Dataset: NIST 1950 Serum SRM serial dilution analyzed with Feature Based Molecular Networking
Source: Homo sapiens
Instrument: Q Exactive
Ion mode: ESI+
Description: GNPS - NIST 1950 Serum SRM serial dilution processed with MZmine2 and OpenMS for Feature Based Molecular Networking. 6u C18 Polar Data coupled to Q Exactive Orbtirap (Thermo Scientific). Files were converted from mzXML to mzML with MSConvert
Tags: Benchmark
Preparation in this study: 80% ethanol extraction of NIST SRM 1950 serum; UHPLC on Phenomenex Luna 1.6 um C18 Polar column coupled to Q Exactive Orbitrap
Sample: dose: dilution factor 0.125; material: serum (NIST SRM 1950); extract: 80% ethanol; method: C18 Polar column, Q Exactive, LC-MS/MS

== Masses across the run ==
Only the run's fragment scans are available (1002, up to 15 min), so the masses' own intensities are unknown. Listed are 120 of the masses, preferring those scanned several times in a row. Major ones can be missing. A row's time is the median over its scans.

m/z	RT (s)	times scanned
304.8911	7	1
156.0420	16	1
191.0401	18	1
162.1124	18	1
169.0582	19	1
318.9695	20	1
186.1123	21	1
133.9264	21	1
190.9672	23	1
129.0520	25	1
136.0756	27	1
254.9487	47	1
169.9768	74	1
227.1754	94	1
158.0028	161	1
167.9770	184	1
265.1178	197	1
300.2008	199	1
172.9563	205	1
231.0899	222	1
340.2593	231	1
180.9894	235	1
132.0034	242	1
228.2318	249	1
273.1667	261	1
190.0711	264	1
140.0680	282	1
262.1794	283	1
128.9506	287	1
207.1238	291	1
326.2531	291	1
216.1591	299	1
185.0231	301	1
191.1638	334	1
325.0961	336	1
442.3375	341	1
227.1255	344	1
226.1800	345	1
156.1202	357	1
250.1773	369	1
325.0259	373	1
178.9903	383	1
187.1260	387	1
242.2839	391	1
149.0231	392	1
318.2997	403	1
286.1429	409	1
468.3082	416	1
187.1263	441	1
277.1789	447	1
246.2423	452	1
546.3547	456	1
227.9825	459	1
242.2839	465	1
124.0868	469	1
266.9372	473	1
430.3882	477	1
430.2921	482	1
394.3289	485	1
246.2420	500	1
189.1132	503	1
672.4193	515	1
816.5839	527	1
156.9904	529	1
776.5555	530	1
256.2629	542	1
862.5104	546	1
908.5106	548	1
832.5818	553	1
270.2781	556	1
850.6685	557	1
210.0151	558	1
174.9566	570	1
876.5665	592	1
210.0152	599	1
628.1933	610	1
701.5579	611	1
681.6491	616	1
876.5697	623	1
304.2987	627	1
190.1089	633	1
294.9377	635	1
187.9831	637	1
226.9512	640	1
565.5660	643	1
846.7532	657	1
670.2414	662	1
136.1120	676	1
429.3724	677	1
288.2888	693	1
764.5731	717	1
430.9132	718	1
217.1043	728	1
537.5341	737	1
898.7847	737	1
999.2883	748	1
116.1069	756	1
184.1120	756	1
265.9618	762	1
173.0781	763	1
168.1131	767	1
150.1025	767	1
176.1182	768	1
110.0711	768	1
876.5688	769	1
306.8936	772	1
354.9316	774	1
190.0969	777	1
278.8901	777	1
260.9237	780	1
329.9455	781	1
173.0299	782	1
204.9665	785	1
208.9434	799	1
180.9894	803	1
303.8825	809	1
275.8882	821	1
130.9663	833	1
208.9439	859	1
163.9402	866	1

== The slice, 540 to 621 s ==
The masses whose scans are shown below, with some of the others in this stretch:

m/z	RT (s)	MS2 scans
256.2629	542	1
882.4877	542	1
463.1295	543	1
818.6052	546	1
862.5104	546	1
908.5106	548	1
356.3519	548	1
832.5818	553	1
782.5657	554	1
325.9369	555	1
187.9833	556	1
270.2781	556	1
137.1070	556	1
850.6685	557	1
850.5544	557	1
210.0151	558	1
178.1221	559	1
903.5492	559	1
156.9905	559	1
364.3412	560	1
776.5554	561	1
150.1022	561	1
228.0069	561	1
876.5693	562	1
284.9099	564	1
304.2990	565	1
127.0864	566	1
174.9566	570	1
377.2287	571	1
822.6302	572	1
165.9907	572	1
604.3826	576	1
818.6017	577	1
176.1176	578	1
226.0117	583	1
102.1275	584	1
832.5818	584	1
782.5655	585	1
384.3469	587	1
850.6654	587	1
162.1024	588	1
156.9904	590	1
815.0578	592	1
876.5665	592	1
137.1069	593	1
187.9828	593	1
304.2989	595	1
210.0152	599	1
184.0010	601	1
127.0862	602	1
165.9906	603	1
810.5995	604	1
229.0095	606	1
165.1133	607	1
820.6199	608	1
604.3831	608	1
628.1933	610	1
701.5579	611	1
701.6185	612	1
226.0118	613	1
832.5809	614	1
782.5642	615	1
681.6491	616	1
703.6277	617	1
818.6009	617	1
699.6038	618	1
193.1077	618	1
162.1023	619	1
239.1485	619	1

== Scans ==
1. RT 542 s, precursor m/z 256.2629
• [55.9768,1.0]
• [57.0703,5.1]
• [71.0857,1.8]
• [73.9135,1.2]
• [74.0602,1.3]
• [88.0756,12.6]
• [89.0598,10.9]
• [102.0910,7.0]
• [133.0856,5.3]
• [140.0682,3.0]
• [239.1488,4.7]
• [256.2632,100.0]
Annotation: Likely Palmitamide, CCCCCCCCCCCCCCCC(N)=O or a close isomer (C16H33NO, [M+H]+). Likely class: Fatty Acyls.
Assigned peaks:
  57.0703 = C4H9+ loss of C12H25NO
  71.0857 = C5H11+ loss of C11H23NO
  74.0602 = C3H8NO+ loss of C13H26
  88.0756 = C4H10NO+ loss of C12H24
  102.0910 = C5H12NO+ loss of C11H22
  256.2632 = C16H34NO+ (precursor)

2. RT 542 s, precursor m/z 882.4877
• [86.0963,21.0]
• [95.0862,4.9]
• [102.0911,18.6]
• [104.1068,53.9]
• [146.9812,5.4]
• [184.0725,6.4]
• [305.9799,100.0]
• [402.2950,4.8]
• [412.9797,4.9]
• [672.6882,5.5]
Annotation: Unassigned.

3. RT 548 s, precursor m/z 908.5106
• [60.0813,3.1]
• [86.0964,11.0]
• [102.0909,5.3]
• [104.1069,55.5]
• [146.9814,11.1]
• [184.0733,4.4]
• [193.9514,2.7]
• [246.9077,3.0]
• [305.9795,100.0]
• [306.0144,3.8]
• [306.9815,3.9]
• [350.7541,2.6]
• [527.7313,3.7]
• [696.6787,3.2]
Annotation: Unassigned.

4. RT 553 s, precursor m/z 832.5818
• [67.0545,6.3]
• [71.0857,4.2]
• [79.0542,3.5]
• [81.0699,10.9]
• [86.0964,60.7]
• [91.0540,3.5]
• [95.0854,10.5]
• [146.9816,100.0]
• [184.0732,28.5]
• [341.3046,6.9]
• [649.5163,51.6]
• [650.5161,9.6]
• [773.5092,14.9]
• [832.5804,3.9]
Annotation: Likely formula C46H84NO8P ([M+Na]+, ion C46H84NNaO8P+). Likely class: Glycerophospholipids.
Assigned peaks:
  67.0545 = C5H7+
  71.0857 = C5H11+
  81.0699 = C6H9+
  86.0964 = C5H12N+
  95.0854 = C7H11+
  146.9816 = C2H5NaO4P+
  341.3046 = C21H41O3+
  773.5092 = C43H75NaO8P+ loss of C3H9N
  832.5804 = C46H84NNaO8P+ (precursor)

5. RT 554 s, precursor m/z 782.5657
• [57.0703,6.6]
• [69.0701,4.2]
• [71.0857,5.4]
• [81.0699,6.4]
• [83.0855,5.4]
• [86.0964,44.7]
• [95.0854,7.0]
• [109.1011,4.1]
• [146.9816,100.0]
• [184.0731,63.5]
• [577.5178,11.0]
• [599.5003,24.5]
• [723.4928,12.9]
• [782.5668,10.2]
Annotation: Likely formula C42H82NO8P ([M+Na]+, ion C42H82NNaO8P+). Likely class: Glycerophospholipids.
Assigned peaks:
  57.0703 = C4H9+
  69.0701 = C5H9+
  71.0857 = C5H11+
  81.0699 = C6H9+
  83.0855 = C6H11+
  86.0964 = C5H12N+
  95.0854 = C7H11+
  109.1011 = C8H13+
  146.9816 = C2H5NaO4P+
  723.4928 = C39H73NaO8P+ loss of C3H9N
  782.5668 = C42H82NNaO8P+ (precursor)

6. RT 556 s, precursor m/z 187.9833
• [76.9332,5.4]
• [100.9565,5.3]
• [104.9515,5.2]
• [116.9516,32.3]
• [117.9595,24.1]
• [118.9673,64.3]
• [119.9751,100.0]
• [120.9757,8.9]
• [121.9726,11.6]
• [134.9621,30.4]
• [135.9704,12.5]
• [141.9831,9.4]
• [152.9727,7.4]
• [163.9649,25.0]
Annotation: Likely inorganic or metal-containing ion.

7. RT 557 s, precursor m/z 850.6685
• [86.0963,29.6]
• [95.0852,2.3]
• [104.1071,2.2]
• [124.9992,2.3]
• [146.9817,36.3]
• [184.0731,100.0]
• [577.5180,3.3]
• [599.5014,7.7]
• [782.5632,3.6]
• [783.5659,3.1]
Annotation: Probably PC O-42:5, C50H92NO7P, as [M+H]+.
Assigned peaks:
  86.0963 = C5H12N+
  184.0731 = C5H15NO4P+
  599.5014 = C39H67O4+

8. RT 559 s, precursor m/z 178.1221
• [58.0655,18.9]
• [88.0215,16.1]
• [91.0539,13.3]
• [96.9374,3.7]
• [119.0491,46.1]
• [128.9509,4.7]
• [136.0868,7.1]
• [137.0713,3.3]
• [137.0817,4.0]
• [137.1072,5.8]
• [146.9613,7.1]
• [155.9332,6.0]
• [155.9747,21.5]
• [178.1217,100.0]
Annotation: Ion formula C11H16NO+; adduct and structure open.
Candidates for C11H16NO [M]+, with the chance of each:
  trimethyl(phenacyl)azanium, C[N+](C)(C)CC(=O)c1ccccc1 (40%)
  (2-formylphenyl)methyl-trimethylazanium, C[N+](C)(C)Cc1ccccc1C=O (14%)
  (3-formylphenyl)methyl-trimethylazanium, C[N+](C)(C)Cc1cccc(C=O)c1 (10%)
  (4-formylphenyl)methyl-trimethylazanium, C[N+](C)(C)Cc1ccc(C=O)cc1 (3%)
  none of these (33%)
Assigned peaks:
  58.0655 = C3H8N+ loss of C8H8O
  91.0539 = C7H7+ loss of C4H9NO
  119.0491 = C8H7O+ loss of C3H9N
  178.1217 = C11H16NO+ (precursor)

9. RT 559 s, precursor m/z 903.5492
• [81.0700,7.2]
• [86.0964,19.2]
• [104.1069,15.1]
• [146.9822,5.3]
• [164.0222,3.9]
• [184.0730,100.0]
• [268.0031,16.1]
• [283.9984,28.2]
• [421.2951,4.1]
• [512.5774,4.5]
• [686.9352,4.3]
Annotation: Unknown.

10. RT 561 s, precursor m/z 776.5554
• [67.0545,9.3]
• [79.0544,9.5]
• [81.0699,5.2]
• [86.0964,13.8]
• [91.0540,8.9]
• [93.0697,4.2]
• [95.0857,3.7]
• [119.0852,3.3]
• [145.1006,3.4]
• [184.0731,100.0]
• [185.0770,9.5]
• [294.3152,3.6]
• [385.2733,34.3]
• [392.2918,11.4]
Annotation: Tentative composition C45H79NO7P+. Likely class: Glycerophospholipids.
Assigned peaks:
  67.0545 = C5H7+
  79.0544 = C6H7+
  81.0699 = C6H9+
  86.0964 = C5H12N+
  91.0540 = C7H7+
  93.0697 = C7H9+
  184.0731 = C5H15NO4P+
  392.2918 = C20H43NO4P+

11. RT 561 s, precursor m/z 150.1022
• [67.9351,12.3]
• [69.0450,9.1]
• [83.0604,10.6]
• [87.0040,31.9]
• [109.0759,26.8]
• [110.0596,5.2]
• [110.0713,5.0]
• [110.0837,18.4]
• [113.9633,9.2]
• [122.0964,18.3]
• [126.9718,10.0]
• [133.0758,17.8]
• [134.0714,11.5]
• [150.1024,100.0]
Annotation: Ion formula C8H12N3+; adduct and structure open.
Assigned peaks:
  69.0450 = C3H5N2+ loss of C5H7N
  83.0604 = C4H7N2+ loss of C4H5N
  109.0759 = C6H9N2+ loss of C2H3N
  110.0713 = C5H8N3+ loss of C3H4
  133.0758 = C8H9N2+ loss of NH3
  134.0714 = C7H8N3+ loss of CH4
  150.1024 = C8H12N3+ (precursor)

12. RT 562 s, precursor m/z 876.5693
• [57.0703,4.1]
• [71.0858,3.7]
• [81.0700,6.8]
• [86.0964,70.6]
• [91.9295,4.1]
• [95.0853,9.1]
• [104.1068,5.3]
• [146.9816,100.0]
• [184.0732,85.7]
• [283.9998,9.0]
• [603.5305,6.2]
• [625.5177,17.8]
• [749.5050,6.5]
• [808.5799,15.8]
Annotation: No annotation.

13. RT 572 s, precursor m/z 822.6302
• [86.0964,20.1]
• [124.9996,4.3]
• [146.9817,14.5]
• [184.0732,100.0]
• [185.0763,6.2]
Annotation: Probably PC O-40:5, C48H88NO7P, as [M+H]+.
Assigned peaks:
  86.0964 = C5H12N+
  124.9996 = C2H6O4P+
  184.0732 = C5H15NO4P+

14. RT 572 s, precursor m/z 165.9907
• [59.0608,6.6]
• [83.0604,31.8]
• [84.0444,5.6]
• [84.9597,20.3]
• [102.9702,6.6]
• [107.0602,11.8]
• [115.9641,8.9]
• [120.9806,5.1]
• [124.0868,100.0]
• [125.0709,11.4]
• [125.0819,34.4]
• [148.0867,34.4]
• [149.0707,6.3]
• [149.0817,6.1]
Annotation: Unassigned.

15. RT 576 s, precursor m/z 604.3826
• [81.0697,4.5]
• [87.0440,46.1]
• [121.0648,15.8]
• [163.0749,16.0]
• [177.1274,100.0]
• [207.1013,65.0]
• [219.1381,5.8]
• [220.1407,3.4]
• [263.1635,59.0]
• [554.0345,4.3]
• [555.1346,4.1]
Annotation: Likely Cc1cc(CCC(=O)OCCOCCOCCOC(=O)CCc2cc(C)c(O)c(C(C)(C)C)c2)cc(C(C)(C)C)c1O (C34H50O8, [M+NH4]+). Likely class: Benzene and substituted derivatives.
Candidates for C34H50O8 [M+NH4]+, with the chance of each:
  Cc1cc(CCC(=O)OCCOCCOCCOC(=O)CCc2cc(C)c(O)c(C(C)(C)C)c2)cc(C(C)(C)C)c1O (85%)
  none of these (15%)
Assigned peaks:
  81.0697 = C6H9+
  87.0440 = C4H7O2+
  121.0648 = C8H9O+
  163.0749 = C10H11O2+
  177.1274 = C12H17O+ (*Cc1cc(C)c(O)c(C(C)(C)C)c1)
  207.1013 = C12H15O3+
  219.1381 = C14H19O2+ (*C(=O)CCc1cc(C)c(O)c(C(C)(C)C)c1)
  263.1635 = C16H23O3+ (*CCOC(=O)CCc1cc(C)c(O)c(C(C)(C)C)c1)

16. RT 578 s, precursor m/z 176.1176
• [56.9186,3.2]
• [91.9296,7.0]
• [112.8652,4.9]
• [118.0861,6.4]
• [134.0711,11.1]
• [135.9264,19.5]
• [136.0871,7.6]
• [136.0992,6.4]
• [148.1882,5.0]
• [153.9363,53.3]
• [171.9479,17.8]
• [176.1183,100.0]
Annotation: Tentative composition C10H14N3+. This spectrum alone may not be enough to confirm it.

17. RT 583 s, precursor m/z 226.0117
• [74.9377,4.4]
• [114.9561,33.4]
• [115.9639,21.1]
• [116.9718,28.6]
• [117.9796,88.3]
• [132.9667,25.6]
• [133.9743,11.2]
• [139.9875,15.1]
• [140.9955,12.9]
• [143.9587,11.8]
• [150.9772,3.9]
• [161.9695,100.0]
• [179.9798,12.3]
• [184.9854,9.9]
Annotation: Likely inorganic or metal-containing ion.

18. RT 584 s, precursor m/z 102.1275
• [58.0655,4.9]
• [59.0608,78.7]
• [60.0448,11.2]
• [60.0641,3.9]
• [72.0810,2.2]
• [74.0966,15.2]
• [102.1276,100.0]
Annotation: Likely formula C6H15N ([M+H]+, ion C6H16N+).

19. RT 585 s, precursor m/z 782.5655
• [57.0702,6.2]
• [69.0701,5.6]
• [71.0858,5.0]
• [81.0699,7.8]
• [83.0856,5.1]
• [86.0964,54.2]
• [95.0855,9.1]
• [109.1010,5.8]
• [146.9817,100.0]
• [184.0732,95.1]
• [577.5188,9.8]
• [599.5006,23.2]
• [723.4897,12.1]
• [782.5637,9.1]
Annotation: Ion formula C42H82NNaO8P+; adduct and structure open. Likely class: Glycerophospholipids.
Assigned peaks:
  57.0702 = C4H9+
  69.0701 = C5H9+
  71.0858 = C5H11+
  81.0699 = C6H9+
  83.0856 = C6H11+
  86.0964 = C5H12N+
  95.0855 = C7H11+
  109.1010 = C8H13+
  146.9817 = C2H5NaO4P+
  723.4897 = C39H73NaO8P+ loss of C3H9N
  782.5637 = C42H82NNaO8P+ (precursor)

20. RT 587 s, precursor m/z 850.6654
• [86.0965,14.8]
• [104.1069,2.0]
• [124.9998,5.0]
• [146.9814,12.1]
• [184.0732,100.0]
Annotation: Probably PC O-42:5, C50H92NO7P, as [M+H]+.
Assigned peaks:
  86.0965 = C5H12N+
  124.9998 = C2H6O4P+
  184.0732 = C5H15NO4P+

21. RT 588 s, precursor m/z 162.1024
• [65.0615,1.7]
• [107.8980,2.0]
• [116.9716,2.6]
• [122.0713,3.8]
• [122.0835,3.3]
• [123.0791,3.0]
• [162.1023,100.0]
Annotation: Likely formula C9H11N3 ([M+H]+, ion C9H12N3+).
Assigned peaks:
  122.0713 = C6H8N3+ loss of C3H4
  122.0835 = C7H10N2+•
  123.0791 = C6H9N3+•
  162.1023 = C9H12N3+ (precursor)

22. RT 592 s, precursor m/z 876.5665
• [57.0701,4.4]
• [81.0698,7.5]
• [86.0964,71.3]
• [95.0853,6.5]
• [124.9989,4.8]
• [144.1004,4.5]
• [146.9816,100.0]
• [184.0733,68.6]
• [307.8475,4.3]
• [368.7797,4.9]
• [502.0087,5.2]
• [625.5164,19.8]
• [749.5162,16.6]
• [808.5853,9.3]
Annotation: Unassigned.

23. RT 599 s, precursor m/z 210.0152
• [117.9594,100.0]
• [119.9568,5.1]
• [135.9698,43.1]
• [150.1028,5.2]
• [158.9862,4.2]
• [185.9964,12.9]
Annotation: Likely inorganic or metal-containing ion.

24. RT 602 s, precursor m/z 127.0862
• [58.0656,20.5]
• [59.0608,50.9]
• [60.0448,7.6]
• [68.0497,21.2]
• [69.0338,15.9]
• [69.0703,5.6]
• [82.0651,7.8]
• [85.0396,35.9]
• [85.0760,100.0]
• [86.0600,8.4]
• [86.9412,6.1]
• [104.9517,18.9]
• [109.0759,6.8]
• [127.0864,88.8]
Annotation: Ion formula C6H11N2O+; adduct and structure open.
Assigned peaks:
  58.0656 = C3H8N+ loss of C3H3NO
  59.0608 = C2H7N2+ loss of C4H4O
  60.0448 = C2H6NO+ loss of C4H5N
  68.0497 = C4H6N+ loss of C2H5NO
  69.0338 = C4H5O+ loss of C2H6N2
  69.0703 = C5H9+ loss of CH2N2O
  82.0651 = C5H8N+ loss of CH3NO
  85.0396 = C3H5N2O+ loss of C3H6
  85.0760 = C4H9N2+ loss of C2H2O
  86.0600 = C4H8NO+ loss of C2H3N
  109.0759 = C6H9N2+ loss of H2O
  127.0864 = C6H11N2O+ (precursor)

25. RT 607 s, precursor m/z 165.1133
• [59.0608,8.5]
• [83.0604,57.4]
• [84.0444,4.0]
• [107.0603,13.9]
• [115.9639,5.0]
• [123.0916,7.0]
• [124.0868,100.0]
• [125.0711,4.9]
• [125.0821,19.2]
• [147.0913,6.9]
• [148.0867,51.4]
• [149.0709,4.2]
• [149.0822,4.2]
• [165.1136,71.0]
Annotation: Ion formula C8H13N4+; adduct and structure open.
Assigned peaks:
  59.0608 = C2H7N2+ loss of C6H6N2
  83.0604 = C4H7N2+ loss of C4H6N2
  107.0603 = C6H7N2+ loss of C2H6N2
  123.0916 = C7H11N2+ loss of CH2N2
  124.0868 = C6H10N3+ loss of C2H3N
  125.0821 = C5H9N4+ loss of C3H4
  148.0867 = C8H10N3+ loss of NH3
  149.0822 = C7H9N4+ loss of CH4
  165.1136 = C8H13N4+ (precursor)

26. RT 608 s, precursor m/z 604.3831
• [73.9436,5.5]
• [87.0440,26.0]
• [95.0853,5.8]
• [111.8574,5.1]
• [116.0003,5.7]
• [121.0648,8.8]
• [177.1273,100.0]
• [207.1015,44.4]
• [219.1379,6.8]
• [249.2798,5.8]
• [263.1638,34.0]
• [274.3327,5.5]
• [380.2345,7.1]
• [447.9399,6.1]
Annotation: Likely Cc1cc(CCC(=O)OCCOCCOCCOC(=O)CCc2cc(C)c(O)c(C(C)(C)C)c2)cc(C(C)(C)C)c1O (C34H50O8, [M+NH4]+). Likely class: Benzene and substituted derivatives.
Candidates for C34H50O8 [M+NH4]+, with the chance of each:
  Cc1cc(CCC(=O)OCCOCCOCCOC(=O)CCc2cc(C)c(O)c(C(C)(C)C)c2)cc(C(C)(C)C)c1O (82%)
  none of these (18%)
Assigned peaks:
  87.0440 = C4H7O2+
  95.0853 = C7H11+
  121.0648 = C8H9O+
  177.1273 = C12H17O+ (*Cc1cc(C)c(O)c(C(C)(C)C)c1)
  207.1015 = C12H15O3+
  219.1379 = C14H19O2+ (*C(=O)CCc1cc(C)c(O)c(C(C)(C)C)c1)
  263.1638 = C16H23O3+ (*CCOC(=O)CCc1cc(C)c(O)c(C(C)(C)C)c1)

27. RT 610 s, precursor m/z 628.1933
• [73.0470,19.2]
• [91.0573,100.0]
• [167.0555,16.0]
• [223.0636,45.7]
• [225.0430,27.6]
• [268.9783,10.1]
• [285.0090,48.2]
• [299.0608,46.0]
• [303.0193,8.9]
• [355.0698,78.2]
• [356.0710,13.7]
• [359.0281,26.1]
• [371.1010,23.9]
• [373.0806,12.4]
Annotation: Likely siloxane background ion.

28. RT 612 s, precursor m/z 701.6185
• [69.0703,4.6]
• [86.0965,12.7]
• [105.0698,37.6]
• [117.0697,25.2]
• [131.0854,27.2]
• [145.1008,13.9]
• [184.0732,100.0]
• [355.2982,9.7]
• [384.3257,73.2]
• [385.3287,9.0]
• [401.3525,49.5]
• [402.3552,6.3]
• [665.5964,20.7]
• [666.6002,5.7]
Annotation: Mass differences fit 2 H2O to 665.5964.

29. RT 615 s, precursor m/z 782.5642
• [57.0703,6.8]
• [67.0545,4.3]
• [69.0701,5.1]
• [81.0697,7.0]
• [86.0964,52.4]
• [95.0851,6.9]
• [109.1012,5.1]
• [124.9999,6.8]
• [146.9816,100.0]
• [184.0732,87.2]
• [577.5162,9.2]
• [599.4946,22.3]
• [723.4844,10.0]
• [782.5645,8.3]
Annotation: Likely formula C42H82NO8P ([M+Na]+, ion C42H82NNaO8P+). Likely class: Glycerophospholipids.
Assigned peaks:
  57.0703 = C4H9+
  67.0545 = C5H7+
  69.0701 = C5H9+
  81.0697 = C6H9+
  86.0964 = C5H12N+
  95.0851 = C7H11+
  109.1012 = C8H13+
  146.9816 = C2H5NaO4P+
  782.5645 = C42H82NNaO8P+ (precursor)

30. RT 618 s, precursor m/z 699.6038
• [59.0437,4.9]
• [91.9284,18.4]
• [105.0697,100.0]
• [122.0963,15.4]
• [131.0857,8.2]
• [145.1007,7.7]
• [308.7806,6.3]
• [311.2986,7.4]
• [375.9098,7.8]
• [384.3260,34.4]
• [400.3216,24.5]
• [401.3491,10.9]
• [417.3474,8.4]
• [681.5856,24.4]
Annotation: Tentative composition C44H79N2O4+.
Candidates for C44H78N2O4 [M+H]+, with the chance of each:
  CCCCCCC(O)CC=CCCCCCCCC(=O)NCc1cccc(CNC(=O)CCCCCCCCCCC(O)CCCCCC)c1 (in silico) (15%)
  none of these (85%)
Assigned peaks:
  105.0697 = C8H9+
  122.0963 = C8H12N+
  131.0857 = C10H11+
  145.1007 = C11H13+
  384.3260 = C26H42NO+
  400.3216 = C26H42NO2+
  417.3474 = C26H45N2O2+

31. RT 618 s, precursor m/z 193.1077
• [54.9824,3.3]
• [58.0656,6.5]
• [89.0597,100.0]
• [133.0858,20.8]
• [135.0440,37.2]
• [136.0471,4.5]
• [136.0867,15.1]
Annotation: Mass differences fit C2H4O2 to 133.0858.

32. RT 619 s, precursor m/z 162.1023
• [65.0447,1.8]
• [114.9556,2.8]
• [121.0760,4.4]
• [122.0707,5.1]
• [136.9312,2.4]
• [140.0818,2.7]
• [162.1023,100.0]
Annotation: Tentative composition C9H12N3+.

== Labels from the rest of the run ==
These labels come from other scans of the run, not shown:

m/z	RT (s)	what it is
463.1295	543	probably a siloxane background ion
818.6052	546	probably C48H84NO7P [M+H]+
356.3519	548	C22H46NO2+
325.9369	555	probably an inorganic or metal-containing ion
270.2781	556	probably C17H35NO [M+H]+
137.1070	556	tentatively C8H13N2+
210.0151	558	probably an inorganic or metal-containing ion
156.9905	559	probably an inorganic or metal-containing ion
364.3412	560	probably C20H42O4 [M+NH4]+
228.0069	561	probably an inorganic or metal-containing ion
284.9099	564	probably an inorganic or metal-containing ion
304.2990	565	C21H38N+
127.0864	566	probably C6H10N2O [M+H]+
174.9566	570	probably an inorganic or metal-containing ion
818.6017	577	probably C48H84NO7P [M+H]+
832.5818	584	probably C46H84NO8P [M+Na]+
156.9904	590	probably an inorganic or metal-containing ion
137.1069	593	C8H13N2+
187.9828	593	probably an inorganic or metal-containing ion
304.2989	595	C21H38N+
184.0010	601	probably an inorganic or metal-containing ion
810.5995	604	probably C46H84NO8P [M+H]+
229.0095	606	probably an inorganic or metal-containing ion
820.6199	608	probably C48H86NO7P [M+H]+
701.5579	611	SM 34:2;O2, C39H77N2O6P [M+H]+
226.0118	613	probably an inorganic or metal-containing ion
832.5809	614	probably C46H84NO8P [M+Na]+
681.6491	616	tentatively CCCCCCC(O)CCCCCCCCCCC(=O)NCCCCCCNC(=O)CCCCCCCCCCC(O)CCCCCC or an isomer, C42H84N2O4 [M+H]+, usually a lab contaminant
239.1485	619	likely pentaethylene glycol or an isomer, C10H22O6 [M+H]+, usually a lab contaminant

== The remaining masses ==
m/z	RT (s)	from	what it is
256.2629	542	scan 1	likely Palmitamide or an isomer, C16H33NO [M+H]+, usually a lab contaminant
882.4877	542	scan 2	unassigned
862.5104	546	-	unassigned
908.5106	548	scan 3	unassigned
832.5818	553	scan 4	probably C46H84NO8P [M+Na]+
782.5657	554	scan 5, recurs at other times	probably C42H82NO8P [M+Na]+ (perhaps background, or a peak's tail)
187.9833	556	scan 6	probably an inorganic or metal-containing ion
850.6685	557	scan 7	likely PC O-42:5, C50H92NO7P [M+H]+
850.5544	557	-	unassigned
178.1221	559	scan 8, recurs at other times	C11H16NO+ (perhaps background, or a peak's tail)
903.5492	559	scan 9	unassigned
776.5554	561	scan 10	tentatively C45H79NO7P+
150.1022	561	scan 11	C8H12N3+
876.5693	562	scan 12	unassigned
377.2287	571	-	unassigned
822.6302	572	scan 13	likely PC O-40:5, C48H88NO7P [M+H]+
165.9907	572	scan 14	unassigned
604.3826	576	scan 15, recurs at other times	likely Cc1cc(CCC(=O)OCCOCCOCCOC(=O)CCc2cc(C)c(O)c(C(C)(C)C)c2)cc(C(C)(C)C)c1O, C34H50O8 [M+NH4]+, usually a lab contaminant (perhaps background, or a peak's tail)
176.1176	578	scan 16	tentatively C10H14N3+
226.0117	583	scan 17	probably an inorganic or metal-containing ion
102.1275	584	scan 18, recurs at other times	probably C6H15N [M+H]+ (perhaps background, or a peak's tail)
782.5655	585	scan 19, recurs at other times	C42H82NNaO8P+ (perhaps background, or a peak's tail)
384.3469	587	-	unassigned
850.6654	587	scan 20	likely PC O-42:5, C50H92NO7P [M+H]+
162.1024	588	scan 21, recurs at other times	probably C9H11N3 [M+H]+ (perhaps background, or a peak's tail)
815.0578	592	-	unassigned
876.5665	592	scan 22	unassigned
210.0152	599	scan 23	probably an inorganic or metal-containing ion
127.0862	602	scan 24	C6H11N2O+
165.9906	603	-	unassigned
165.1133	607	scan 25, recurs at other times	C8H13N4+ (perhaps background, or a peak's tail)
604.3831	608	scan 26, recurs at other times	likely Cc1cc(CCC(=O)OCCOCCOCCOC(=O)CCc2cc(C)c(O)c(C(C)(C)C)c2)cc(C(C)(C)C)c1O, C34H50O8 [M+NH4]+, usually a lab contaminant (perhaps background, or a peak's tail)
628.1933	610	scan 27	probably a siloxane background ion
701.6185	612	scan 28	unassigned
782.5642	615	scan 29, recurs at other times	probably C42H82NO8P [M+Na]+ (perhaps background, or a peak's tail)
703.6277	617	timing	probably [M+Na]+ of the molecule that gives 681.6491 (C42H84N2O4), usually a lab contaminant
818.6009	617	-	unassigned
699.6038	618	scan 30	tentatively C44H79N2O4+
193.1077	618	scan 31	unassigned
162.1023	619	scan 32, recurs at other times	tentatively C9H12N3+ (perhaps background, or a peak's tail)

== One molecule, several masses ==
- At 616 s, 2 masses probably come from one molecule, tentatively CCCCCCC(O)CCCCCCCCCCC(=O)NCCCCCCNC(=O)CCCCCCCCCCC(O)CCCCCC or an isomer (C42H84N2O4), usually a lab contaminant: 681.6491 [M+H]+ and 703.6277 [M+Na]+.